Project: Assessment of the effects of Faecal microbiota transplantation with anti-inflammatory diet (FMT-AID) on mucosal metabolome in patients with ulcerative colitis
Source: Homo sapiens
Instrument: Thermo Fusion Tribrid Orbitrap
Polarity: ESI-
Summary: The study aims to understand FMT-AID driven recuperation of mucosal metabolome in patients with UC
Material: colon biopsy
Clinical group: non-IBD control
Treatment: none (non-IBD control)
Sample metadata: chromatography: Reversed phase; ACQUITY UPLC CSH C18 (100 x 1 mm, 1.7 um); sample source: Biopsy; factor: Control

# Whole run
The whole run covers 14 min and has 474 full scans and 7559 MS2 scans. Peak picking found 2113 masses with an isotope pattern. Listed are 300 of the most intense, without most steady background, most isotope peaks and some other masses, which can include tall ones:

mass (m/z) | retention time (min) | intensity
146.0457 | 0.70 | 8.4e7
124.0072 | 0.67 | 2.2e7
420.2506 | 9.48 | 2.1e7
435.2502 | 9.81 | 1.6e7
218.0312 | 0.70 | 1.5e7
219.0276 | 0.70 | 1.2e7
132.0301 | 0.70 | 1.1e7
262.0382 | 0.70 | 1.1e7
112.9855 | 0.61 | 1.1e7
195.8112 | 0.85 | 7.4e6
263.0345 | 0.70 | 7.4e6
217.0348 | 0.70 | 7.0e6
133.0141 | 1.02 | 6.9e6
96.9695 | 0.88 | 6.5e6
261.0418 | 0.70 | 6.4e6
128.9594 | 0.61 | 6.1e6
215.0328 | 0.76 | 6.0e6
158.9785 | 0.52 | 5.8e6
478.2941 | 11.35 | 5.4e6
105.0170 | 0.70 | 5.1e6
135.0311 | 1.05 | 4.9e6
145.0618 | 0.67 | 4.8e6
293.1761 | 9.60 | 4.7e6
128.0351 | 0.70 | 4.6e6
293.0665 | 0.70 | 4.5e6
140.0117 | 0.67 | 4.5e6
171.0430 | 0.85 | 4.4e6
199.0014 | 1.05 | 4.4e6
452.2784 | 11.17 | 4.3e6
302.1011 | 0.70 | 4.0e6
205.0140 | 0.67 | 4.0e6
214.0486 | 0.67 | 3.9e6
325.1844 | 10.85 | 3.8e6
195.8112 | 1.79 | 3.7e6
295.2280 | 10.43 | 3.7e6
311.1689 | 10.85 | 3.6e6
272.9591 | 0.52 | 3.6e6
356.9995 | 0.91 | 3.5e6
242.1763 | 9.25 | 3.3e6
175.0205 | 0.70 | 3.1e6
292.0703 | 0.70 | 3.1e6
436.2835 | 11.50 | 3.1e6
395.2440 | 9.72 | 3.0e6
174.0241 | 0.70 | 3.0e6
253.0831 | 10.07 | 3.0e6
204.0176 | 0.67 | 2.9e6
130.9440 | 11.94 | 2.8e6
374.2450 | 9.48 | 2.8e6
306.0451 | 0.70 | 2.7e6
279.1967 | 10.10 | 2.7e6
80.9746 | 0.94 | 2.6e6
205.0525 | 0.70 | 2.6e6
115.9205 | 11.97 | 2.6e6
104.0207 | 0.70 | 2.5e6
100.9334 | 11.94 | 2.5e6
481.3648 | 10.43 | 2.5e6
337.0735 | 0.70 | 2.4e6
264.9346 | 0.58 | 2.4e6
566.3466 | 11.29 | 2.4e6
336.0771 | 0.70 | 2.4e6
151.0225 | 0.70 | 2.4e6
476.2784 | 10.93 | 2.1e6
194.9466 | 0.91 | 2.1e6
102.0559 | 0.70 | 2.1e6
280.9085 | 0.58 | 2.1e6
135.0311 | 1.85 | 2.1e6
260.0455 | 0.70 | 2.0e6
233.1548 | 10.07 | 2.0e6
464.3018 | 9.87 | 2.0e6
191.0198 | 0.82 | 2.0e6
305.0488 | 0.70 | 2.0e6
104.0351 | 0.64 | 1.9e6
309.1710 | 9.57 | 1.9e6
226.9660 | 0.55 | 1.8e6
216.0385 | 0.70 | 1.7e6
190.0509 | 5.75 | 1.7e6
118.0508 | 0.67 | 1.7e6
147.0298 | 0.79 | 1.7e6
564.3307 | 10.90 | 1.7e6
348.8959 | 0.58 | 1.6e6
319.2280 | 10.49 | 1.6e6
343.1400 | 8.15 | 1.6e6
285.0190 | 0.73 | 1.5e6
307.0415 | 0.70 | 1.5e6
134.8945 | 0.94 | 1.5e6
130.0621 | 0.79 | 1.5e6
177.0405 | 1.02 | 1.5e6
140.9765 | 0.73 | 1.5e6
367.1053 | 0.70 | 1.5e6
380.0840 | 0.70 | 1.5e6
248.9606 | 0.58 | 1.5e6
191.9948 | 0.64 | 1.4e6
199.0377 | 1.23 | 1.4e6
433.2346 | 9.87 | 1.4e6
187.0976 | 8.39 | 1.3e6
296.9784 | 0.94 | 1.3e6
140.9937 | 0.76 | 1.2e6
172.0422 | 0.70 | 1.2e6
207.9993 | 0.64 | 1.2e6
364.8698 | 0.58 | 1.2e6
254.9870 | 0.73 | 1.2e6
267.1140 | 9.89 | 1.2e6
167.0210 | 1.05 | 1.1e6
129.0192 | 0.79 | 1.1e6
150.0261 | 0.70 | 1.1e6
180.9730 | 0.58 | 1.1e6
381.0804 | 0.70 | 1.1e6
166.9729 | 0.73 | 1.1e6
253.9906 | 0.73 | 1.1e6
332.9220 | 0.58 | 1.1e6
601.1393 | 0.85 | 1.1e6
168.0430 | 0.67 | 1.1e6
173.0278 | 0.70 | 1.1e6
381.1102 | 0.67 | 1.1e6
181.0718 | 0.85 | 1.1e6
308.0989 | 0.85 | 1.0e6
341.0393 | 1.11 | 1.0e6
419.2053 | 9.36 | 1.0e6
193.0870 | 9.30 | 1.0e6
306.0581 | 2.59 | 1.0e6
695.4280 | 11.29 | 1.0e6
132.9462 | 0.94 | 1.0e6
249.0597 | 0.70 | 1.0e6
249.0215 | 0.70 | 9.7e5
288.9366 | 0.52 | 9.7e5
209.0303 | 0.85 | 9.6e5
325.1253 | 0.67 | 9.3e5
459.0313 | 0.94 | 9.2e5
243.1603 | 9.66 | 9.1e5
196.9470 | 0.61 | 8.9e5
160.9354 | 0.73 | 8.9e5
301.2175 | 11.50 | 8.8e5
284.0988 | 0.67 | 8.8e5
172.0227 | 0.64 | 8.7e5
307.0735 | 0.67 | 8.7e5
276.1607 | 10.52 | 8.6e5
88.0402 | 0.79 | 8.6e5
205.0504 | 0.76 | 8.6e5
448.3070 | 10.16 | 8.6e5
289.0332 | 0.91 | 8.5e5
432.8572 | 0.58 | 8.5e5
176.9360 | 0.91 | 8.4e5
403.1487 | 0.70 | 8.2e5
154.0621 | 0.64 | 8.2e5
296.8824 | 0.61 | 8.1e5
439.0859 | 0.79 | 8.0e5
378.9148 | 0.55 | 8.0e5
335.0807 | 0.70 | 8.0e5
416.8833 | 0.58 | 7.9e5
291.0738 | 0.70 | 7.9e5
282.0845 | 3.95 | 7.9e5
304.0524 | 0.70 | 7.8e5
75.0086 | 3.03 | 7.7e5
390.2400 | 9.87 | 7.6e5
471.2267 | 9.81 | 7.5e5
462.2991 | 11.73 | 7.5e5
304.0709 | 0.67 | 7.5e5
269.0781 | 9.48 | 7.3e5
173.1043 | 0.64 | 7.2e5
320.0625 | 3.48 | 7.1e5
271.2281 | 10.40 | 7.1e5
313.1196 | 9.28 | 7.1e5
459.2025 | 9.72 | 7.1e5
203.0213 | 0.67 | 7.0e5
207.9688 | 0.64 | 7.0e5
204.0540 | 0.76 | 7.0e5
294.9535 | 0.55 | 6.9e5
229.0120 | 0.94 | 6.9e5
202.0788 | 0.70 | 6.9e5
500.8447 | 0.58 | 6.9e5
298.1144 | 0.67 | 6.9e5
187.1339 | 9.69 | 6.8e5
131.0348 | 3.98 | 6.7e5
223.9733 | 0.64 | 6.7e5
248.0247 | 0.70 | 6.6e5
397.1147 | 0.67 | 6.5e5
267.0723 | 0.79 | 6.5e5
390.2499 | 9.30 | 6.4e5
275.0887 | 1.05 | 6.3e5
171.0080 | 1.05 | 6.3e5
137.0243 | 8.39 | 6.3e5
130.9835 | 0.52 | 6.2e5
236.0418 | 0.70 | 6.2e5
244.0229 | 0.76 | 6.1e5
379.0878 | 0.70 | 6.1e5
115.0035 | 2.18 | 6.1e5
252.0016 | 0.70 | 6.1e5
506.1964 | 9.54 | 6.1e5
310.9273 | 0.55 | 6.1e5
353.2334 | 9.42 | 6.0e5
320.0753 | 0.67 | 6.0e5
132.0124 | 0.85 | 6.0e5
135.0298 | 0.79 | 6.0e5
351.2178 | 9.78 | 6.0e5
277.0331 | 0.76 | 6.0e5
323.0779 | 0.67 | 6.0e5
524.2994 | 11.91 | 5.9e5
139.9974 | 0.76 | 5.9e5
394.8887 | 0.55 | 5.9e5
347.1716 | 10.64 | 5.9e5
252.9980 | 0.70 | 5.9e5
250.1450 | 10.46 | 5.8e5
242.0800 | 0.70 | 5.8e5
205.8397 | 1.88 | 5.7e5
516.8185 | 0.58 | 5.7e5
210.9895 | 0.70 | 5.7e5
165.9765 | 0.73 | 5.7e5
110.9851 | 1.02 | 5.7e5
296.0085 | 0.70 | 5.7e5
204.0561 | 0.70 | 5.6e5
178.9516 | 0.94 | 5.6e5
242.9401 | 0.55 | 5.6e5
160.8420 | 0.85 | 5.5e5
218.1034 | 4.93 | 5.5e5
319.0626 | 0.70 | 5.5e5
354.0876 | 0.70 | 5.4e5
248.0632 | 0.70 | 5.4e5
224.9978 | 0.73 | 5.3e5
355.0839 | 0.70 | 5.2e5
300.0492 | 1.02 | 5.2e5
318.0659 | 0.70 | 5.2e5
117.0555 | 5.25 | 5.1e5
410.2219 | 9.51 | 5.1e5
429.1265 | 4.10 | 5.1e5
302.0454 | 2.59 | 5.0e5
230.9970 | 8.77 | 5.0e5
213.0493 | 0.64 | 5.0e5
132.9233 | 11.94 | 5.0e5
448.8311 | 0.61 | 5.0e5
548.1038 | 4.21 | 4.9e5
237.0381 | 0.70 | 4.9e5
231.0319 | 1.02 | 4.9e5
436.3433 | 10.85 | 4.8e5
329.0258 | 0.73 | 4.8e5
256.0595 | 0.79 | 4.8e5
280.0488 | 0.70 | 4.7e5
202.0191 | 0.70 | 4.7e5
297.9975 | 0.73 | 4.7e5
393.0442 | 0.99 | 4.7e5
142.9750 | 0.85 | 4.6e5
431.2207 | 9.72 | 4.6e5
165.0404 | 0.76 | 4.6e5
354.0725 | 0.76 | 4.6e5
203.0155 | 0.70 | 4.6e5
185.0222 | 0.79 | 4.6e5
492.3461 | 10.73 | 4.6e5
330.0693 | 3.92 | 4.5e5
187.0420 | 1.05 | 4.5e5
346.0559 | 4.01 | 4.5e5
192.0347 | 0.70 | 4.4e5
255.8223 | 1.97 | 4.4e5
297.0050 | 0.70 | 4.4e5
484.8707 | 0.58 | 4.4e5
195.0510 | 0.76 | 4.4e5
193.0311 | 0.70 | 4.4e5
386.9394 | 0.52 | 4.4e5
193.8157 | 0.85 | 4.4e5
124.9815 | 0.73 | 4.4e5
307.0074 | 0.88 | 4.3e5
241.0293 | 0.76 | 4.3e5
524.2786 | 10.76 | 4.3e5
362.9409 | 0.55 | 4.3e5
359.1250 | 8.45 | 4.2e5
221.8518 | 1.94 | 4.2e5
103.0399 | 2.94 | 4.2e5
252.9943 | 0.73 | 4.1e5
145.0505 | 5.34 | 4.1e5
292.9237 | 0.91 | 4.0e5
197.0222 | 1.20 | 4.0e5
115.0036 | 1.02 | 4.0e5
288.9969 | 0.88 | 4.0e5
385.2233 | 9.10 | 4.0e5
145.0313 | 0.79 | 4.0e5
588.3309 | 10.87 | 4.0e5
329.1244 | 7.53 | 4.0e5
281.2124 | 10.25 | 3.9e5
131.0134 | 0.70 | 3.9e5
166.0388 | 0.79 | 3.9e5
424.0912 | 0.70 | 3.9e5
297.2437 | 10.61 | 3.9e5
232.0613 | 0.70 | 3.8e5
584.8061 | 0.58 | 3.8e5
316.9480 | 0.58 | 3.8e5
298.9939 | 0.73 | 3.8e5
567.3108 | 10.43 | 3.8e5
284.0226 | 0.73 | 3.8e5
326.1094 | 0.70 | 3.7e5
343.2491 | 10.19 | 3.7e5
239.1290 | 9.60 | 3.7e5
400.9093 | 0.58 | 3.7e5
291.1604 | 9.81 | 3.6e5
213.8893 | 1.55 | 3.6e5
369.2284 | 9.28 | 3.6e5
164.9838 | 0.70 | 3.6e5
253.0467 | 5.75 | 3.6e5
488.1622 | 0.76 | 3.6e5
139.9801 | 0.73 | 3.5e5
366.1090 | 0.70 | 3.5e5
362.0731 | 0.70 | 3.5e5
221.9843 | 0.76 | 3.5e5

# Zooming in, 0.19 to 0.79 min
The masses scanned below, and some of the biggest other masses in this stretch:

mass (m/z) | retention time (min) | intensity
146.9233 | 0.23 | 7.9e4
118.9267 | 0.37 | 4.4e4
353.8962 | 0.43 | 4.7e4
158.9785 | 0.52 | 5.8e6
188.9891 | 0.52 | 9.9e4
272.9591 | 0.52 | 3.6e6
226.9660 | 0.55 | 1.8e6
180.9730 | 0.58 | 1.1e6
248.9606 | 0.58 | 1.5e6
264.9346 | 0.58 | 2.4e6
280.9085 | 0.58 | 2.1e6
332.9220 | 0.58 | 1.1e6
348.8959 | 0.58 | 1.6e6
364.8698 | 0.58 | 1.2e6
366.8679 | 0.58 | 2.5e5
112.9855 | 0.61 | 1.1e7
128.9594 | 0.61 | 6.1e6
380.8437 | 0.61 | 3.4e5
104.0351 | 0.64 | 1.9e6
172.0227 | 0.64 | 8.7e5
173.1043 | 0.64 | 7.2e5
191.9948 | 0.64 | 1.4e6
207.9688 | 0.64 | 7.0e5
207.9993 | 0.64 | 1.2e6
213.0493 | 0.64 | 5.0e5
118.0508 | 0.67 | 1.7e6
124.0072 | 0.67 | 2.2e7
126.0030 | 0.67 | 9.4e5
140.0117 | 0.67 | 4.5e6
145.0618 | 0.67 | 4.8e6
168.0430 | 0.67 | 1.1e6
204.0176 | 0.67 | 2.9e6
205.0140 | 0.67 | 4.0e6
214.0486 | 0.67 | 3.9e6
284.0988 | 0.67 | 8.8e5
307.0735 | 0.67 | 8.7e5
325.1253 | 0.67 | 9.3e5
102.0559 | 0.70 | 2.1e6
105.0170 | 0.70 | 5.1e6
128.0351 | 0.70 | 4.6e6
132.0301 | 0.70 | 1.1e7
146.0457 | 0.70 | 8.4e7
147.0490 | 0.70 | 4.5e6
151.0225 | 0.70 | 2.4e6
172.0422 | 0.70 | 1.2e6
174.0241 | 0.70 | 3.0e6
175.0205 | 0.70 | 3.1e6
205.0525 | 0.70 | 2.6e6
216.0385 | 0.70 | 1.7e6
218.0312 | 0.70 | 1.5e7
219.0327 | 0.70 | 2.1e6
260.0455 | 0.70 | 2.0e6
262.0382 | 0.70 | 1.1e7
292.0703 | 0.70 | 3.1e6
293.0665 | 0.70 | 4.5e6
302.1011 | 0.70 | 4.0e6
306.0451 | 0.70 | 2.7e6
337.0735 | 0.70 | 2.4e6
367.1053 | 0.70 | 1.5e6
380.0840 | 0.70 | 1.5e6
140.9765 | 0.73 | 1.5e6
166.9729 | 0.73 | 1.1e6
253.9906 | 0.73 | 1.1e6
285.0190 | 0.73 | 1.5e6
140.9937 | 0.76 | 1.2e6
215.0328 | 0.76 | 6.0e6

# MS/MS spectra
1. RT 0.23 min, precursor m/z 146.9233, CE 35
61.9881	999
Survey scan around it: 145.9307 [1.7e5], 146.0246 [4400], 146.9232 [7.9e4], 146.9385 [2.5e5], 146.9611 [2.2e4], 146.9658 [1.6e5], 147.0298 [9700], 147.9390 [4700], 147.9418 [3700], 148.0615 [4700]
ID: Likely inorganic or metal-containing ion. This scan alone may not settle the call. The spectrum may be mixed.

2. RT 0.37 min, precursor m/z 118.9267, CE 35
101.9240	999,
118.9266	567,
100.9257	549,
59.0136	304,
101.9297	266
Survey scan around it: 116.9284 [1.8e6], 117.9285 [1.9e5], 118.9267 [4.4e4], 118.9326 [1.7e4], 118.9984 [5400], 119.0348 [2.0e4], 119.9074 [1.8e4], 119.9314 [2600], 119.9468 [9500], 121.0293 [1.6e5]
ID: Likely inorganic or metal-containing ion. The spectrum may be mixed.

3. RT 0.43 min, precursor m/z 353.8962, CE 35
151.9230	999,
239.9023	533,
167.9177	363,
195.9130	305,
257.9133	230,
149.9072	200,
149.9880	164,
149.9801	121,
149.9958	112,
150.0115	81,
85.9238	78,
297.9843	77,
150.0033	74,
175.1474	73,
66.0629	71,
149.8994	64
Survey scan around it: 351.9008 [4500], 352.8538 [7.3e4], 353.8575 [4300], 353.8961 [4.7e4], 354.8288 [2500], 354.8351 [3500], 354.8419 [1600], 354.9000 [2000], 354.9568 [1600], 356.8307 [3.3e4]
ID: Likely inorganic or metal-containing ion.

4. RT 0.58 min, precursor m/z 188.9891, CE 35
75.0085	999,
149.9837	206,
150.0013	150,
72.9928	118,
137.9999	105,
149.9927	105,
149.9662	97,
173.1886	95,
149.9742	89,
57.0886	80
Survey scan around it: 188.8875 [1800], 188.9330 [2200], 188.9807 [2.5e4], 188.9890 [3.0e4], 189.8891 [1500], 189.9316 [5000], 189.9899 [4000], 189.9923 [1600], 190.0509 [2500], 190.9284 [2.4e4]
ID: Formula: undetermined. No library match.

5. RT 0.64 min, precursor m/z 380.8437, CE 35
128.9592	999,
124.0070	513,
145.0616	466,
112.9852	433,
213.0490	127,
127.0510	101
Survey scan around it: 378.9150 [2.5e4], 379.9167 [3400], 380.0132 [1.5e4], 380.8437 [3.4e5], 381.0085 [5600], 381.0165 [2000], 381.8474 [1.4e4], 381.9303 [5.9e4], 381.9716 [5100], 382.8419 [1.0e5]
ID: Formula: undetermined. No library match.

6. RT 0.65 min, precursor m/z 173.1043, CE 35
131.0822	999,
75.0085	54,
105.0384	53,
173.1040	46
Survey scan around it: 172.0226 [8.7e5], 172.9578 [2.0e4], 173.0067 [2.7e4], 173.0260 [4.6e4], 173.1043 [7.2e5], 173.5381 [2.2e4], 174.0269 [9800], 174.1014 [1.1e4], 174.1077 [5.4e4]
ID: [M-H]- of C6H14N4O2; a weak lead is Arginine, NC(N)=NCCCC(N)C(=O)O or something close to it. Class: Carboxylic acids and derivatives. This scan alone may not settle the call.
Possible structures for C6H14N4O2 [M-H]- (probability):
  0.37 Arginine, NC(N)=NCCCC(N)C(=O)O
  0.63 none of these
Peaks:
  173.1040 = C6H13N4O2- (precursor)
  131.0822 = C5H11N2O2- loss of CH2N2

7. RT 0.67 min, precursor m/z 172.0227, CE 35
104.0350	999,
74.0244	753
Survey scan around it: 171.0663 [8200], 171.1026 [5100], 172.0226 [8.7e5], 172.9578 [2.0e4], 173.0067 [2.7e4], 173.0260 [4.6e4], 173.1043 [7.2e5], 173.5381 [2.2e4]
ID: [M-H+HCOONa]- of C3H7NO3, probably SERINE, NC(CO)C(=O)O. Class: Carboxylic acids and derivatives. Another ion of the same compound would help confirm this.
Peaks:
  104.0350 = C3H6NO3- loss of CHNaO2
  74.0244 = C2H4NO2- glycinate

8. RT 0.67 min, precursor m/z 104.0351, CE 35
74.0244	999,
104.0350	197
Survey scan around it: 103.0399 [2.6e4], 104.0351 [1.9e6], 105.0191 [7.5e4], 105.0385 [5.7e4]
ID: Comes out with scan 7, and together they fit one molecule, C3H7NO3, as [M-H+HCOONa]- there and [M-H]- here. C3H7NO3, seen as [M-H]-; assigned to SERINE, NC(CO)C(=O)O. Class: Carboxylic acids and derivatives.
Possible structures for C3H7NO3 [M-H]- (probability):
  0.91 SERINE, NC(CO)C(=O)O
  0.09 none of these
Peaks:
  104.0350 = C3H6NO3- (precursor)
  74.0244 = C2H4NO2- glycinate

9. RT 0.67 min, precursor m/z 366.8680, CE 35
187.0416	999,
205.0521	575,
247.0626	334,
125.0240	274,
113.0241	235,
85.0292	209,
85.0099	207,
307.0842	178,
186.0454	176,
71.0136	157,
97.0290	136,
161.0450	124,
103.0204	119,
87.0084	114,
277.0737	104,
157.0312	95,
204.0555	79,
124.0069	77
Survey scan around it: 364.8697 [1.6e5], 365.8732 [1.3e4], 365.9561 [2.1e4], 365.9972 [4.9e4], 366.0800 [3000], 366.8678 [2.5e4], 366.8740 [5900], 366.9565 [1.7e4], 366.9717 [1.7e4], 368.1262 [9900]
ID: Formula: undetermined. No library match. The spectrum may be mixed.

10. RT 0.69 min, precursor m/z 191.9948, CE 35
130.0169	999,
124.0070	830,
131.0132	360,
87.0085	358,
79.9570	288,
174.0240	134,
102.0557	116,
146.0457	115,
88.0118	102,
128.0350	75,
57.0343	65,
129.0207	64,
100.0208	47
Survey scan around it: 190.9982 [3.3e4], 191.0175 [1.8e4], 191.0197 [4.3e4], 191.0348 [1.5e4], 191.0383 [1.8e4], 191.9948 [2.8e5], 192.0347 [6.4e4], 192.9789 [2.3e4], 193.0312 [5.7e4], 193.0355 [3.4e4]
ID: The ion is C3H7NNaO5S-. Another ion of the same compound would help confirm this. Some main peaks are unassigned, so the spectrum may be mixed.

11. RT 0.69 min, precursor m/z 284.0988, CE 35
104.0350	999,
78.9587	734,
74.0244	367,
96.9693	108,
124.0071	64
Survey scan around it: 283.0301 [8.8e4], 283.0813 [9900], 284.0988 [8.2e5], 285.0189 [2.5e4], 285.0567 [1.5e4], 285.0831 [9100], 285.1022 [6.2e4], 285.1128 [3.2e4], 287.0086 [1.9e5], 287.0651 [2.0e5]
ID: Best ion formula, uncertain: C9H18NO9-.
Possible structures for C9H19NO9 [M-H]- (probability):
  0.15 NC(CO)C(=O)OC(O)C(O)C(O)C(O)C(O)CO (in silico)
  0.85 none of these
Peaks:
  104.0350 = C3H6NO3-
  74.0244 = C2H4NO2-

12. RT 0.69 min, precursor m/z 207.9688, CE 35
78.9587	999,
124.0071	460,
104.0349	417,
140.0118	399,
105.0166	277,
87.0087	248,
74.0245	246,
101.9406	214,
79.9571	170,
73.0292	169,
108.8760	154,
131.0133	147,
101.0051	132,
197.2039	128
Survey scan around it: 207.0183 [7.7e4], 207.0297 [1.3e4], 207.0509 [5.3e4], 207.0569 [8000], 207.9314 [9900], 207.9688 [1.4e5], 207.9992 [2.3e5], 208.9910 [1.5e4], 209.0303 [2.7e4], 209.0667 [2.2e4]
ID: Formula: undetermined. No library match. The spectrum may be mixed.

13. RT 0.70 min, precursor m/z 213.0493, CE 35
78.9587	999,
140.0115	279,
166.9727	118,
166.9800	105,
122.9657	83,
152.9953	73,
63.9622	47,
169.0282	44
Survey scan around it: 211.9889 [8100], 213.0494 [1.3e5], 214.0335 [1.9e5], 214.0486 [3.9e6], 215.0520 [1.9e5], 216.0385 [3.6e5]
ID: The ion is C6H10N2NaO5-. Another ion of the same compound would help confirm this. Some main peaks are unassigned, so the spectrum may be mixed.

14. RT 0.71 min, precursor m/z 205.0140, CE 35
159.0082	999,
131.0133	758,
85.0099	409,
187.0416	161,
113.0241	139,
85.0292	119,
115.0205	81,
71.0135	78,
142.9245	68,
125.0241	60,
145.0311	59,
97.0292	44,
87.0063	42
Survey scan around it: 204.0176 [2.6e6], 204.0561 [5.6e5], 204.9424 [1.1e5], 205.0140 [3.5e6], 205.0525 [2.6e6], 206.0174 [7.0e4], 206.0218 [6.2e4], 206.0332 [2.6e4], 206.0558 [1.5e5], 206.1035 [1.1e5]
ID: Likely inorganic or metal-containing ion. This scan alone may not settle the call.

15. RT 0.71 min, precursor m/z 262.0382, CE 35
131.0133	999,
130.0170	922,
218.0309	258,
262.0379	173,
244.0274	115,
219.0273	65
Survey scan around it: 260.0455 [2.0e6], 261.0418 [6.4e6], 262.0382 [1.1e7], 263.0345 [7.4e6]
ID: Likely metal adduct ion.

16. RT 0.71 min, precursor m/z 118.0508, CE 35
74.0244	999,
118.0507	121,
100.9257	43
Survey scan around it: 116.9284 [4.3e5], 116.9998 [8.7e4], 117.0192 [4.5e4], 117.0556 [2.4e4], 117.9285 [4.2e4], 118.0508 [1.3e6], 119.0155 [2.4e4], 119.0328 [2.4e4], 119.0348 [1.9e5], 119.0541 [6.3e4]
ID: [M-H]- of C4H9NO3, probably threonine, CC(O)C(N)C(=O)O. Class: Carboxylic acids and derivatives.
Possible structures for C4H9NO3 [M-H]- (probability):
  0.89 threonine, CC(O)C(N)C(=O)O
  0.11 none of these
Peaks:
  118.0507 = C4H8NO3- (precursor)
  74.0244 = C2H4NO2- glycinate

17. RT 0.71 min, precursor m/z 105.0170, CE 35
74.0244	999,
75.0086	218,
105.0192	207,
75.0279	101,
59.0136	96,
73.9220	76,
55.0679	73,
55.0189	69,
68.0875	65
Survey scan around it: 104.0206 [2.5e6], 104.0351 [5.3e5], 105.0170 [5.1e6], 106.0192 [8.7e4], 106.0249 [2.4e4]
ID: Best ion formula, uncertain: C3H5O4-. Some main peaks are unassigned, so the spectrum may be mixed.

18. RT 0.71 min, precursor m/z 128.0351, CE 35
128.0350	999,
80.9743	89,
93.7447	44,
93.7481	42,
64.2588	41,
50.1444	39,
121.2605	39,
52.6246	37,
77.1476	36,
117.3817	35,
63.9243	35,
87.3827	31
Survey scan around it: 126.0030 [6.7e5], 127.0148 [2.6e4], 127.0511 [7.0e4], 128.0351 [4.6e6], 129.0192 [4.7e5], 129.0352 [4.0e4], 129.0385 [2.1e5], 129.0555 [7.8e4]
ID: Best ion formula, uncertain: C5H6NO3-. Another ion of the same compound would help confirm this.

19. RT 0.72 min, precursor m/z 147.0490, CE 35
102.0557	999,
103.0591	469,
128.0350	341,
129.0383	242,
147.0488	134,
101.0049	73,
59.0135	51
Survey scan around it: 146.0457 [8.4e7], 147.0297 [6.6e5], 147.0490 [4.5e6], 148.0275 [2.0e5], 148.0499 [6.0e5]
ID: [M-H]- of C5H9NO4; best candidate, uncertain: glutamic acid, NC(CCC(=O)O)C(=O)O. What was isolated is the M+1 isotope of that ion.

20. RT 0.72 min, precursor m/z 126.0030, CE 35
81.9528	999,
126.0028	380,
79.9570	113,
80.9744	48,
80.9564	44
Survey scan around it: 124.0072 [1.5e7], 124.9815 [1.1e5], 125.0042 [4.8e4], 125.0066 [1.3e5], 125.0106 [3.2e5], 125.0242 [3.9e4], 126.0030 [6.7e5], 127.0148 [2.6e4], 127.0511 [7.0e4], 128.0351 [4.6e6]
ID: Likely inorganic or metal-containing ion.

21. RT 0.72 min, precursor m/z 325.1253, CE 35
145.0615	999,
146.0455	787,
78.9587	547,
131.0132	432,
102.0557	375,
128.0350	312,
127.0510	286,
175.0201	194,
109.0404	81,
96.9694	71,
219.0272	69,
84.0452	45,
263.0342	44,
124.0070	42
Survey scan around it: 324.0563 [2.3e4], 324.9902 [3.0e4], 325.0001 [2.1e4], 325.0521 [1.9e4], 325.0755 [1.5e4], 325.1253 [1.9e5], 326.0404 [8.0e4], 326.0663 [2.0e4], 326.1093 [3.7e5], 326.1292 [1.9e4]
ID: Mass differences fit C6H12O6 to 145.0615. Formula: undetermined. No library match.

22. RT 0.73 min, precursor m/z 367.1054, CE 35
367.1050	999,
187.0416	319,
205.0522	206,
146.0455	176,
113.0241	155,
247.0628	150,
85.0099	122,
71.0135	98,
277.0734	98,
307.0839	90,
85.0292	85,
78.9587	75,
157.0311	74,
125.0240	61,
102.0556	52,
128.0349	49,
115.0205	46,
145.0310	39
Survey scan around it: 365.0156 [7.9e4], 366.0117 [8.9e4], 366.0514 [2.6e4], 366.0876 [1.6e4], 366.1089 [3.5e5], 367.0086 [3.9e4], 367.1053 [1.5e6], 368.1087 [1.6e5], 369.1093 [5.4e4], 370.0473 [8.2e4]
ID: Mass differences fit C2H4O2 to 307.0839, C6H10O5 to 205.0522, C6H12O6 to 187.0416. Formula: undetermined. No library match.

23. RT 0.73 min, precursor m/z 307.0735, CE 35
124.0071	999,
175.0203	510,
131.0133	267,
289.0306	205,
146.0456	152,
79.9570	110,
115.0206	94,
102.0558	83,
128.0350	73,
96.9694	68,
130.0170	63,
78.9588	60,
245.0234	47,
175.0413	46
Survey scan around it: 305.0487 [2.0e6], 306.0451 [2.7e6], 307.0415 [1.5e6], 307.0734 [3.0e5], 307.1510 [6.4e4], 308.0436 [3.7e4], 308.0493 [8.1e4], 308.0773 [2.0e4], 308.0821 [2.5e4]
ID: Formula: undetermined. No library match. The spectrum may be mixed.

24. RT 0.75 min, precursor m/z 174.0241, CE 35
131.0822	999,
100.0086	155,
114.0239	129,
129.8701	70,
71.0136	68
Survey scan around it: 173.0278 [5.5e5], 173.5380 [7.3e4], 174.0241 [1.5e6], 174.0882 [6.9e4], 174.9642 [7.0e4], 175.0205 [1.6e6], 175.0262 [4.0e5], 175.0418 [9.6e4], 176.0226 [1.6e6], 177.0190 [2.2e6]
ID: Formula: undetermined. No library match.

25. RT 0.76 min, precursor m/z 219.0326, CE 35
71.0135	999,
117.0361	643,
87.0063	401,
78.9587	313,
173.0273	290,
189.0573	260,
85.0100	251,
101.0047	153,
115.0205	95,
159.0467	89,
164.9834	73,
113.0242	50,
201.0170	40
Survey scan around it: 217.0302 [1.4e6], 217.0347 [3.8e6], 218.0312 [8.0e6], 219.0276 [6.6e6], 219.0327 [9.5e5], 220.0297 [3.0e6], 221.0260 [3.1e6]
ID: Formula: undetermined. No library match. The spectrum may be mixed.

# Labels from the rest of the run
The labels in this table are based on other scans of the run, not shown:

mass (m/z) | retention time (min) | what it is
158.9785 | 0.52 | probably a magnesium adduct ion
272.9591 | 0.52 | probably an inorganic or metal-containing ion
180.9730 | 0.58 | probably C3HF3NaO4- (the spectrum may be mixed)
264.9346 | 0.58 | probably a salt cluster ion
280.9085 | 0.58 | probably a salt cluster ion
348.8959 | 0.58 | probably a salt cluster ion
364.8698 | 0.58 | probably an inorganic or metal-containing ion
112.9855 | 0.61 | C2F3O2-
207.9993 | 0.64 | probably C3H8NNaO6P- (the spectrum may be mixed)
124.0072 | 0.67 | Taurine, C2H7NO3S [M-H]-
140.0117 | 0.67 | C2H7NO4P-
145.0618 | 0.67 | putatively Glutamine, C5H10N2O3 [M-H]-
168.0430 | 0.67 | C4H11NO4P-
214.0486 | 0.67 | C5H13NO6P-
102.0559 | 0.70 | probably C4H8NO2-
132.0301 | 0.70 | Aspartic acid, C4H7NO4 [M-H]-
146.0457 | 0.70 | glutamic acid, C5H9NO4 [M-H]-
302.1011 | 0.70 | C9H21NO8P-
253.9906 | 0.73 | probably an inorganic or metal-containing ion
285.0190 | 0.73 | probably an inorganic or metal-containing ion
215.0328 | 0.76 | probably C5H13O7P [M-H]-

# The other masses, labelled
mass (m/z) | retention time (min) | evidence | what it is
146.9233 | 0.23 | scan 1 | probably an inorganic or metal-containing ion
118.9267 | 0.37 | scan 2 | probably an inorganic or metal-containing ion
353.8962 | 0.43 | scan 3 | probably an inorganic or metal-containing ion
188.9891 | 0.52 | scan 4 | not assigned
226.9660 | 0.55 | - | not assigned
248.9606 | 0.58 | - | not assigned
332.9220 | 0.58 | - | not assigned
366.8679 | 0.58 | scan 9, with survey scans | probably an isotope peak of 364.8698
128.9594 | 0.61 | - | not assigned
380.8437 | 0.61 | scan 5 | not assigned
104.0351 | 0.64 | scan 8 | SERINE, C3H7NO3 [M-H]-
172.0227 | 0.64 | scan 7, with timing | probably [M-H+HCOONa]- of the molecule that gives 104.0351 (SERINE)
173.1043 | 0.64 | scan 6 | tentatively Arginine or an isomer, C6H14N4O2 [M-H]-
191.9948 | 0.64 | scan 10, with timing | probably [M-H+HCOONa]- of the molecule that gives 124.0072 (Taurine)
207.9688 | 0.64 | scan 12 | not assigned
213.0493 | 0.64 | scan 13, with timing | probably [M-H+HCOONa]- of the molecule that gives 145.0618 (putatively Glutamine)
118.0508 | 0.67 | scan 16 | likely threonine, C4H9NO3 [M-H]-
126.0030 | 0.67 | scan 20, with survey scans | probably an isotope peak of 124.0072
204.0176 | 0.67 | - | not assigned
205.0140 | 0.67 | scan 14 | probably an inorganic or metal-containing ion
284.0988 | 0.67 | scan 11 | tentatively C9H18NO9-
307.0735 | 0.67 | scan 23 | not assigned
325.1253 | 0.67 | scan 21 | not assigned
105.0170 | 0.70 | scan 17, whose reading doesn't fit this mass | not assigned
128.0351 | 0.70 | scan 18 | tentatively C5H6NO3-
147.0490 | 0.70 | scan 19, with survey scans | probably an isotope peak of 146.0457
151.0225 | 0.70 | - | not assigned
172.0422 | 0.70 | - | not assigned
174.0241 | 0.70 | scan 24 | not assigned
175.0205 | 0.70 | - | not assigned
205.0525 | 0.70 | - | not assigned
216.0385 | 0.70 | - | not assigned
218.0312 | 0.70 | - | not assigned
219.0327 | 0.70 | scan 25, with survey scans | probably an isotope peak of 217.0348
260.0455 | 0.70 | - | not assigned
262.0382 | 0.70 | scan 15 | probably a metal adduct ion
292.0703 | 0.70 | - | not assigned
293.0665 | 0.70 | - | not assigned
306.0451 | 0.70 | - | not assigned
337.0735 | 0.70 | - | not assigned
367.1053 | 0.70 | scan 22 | not assigned
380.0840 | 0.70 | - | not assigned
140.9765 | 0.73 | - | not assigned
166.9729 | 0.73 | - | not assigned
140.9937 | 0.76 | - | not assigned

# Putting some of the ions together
- At 0.64 min, 2 masses probably come from one molecule, SERINE (C3H7NO3): 104.0351 [M-H]- and 172.0227 [M-H+HCOONa]-.
- At 0.67 min, 2 masses probably come from one molecule, Taurine (C2H7NO3S): 124.0072 [M-H]- and 191.9948 [M-H+HCOONa]-.
- At 0.67 min, 2 masses probably come from one molecule, putatively Glutamine (C5H10N2O3): 145.0618 [M-H]- and 213.0493 [M-H+HCOONa]-.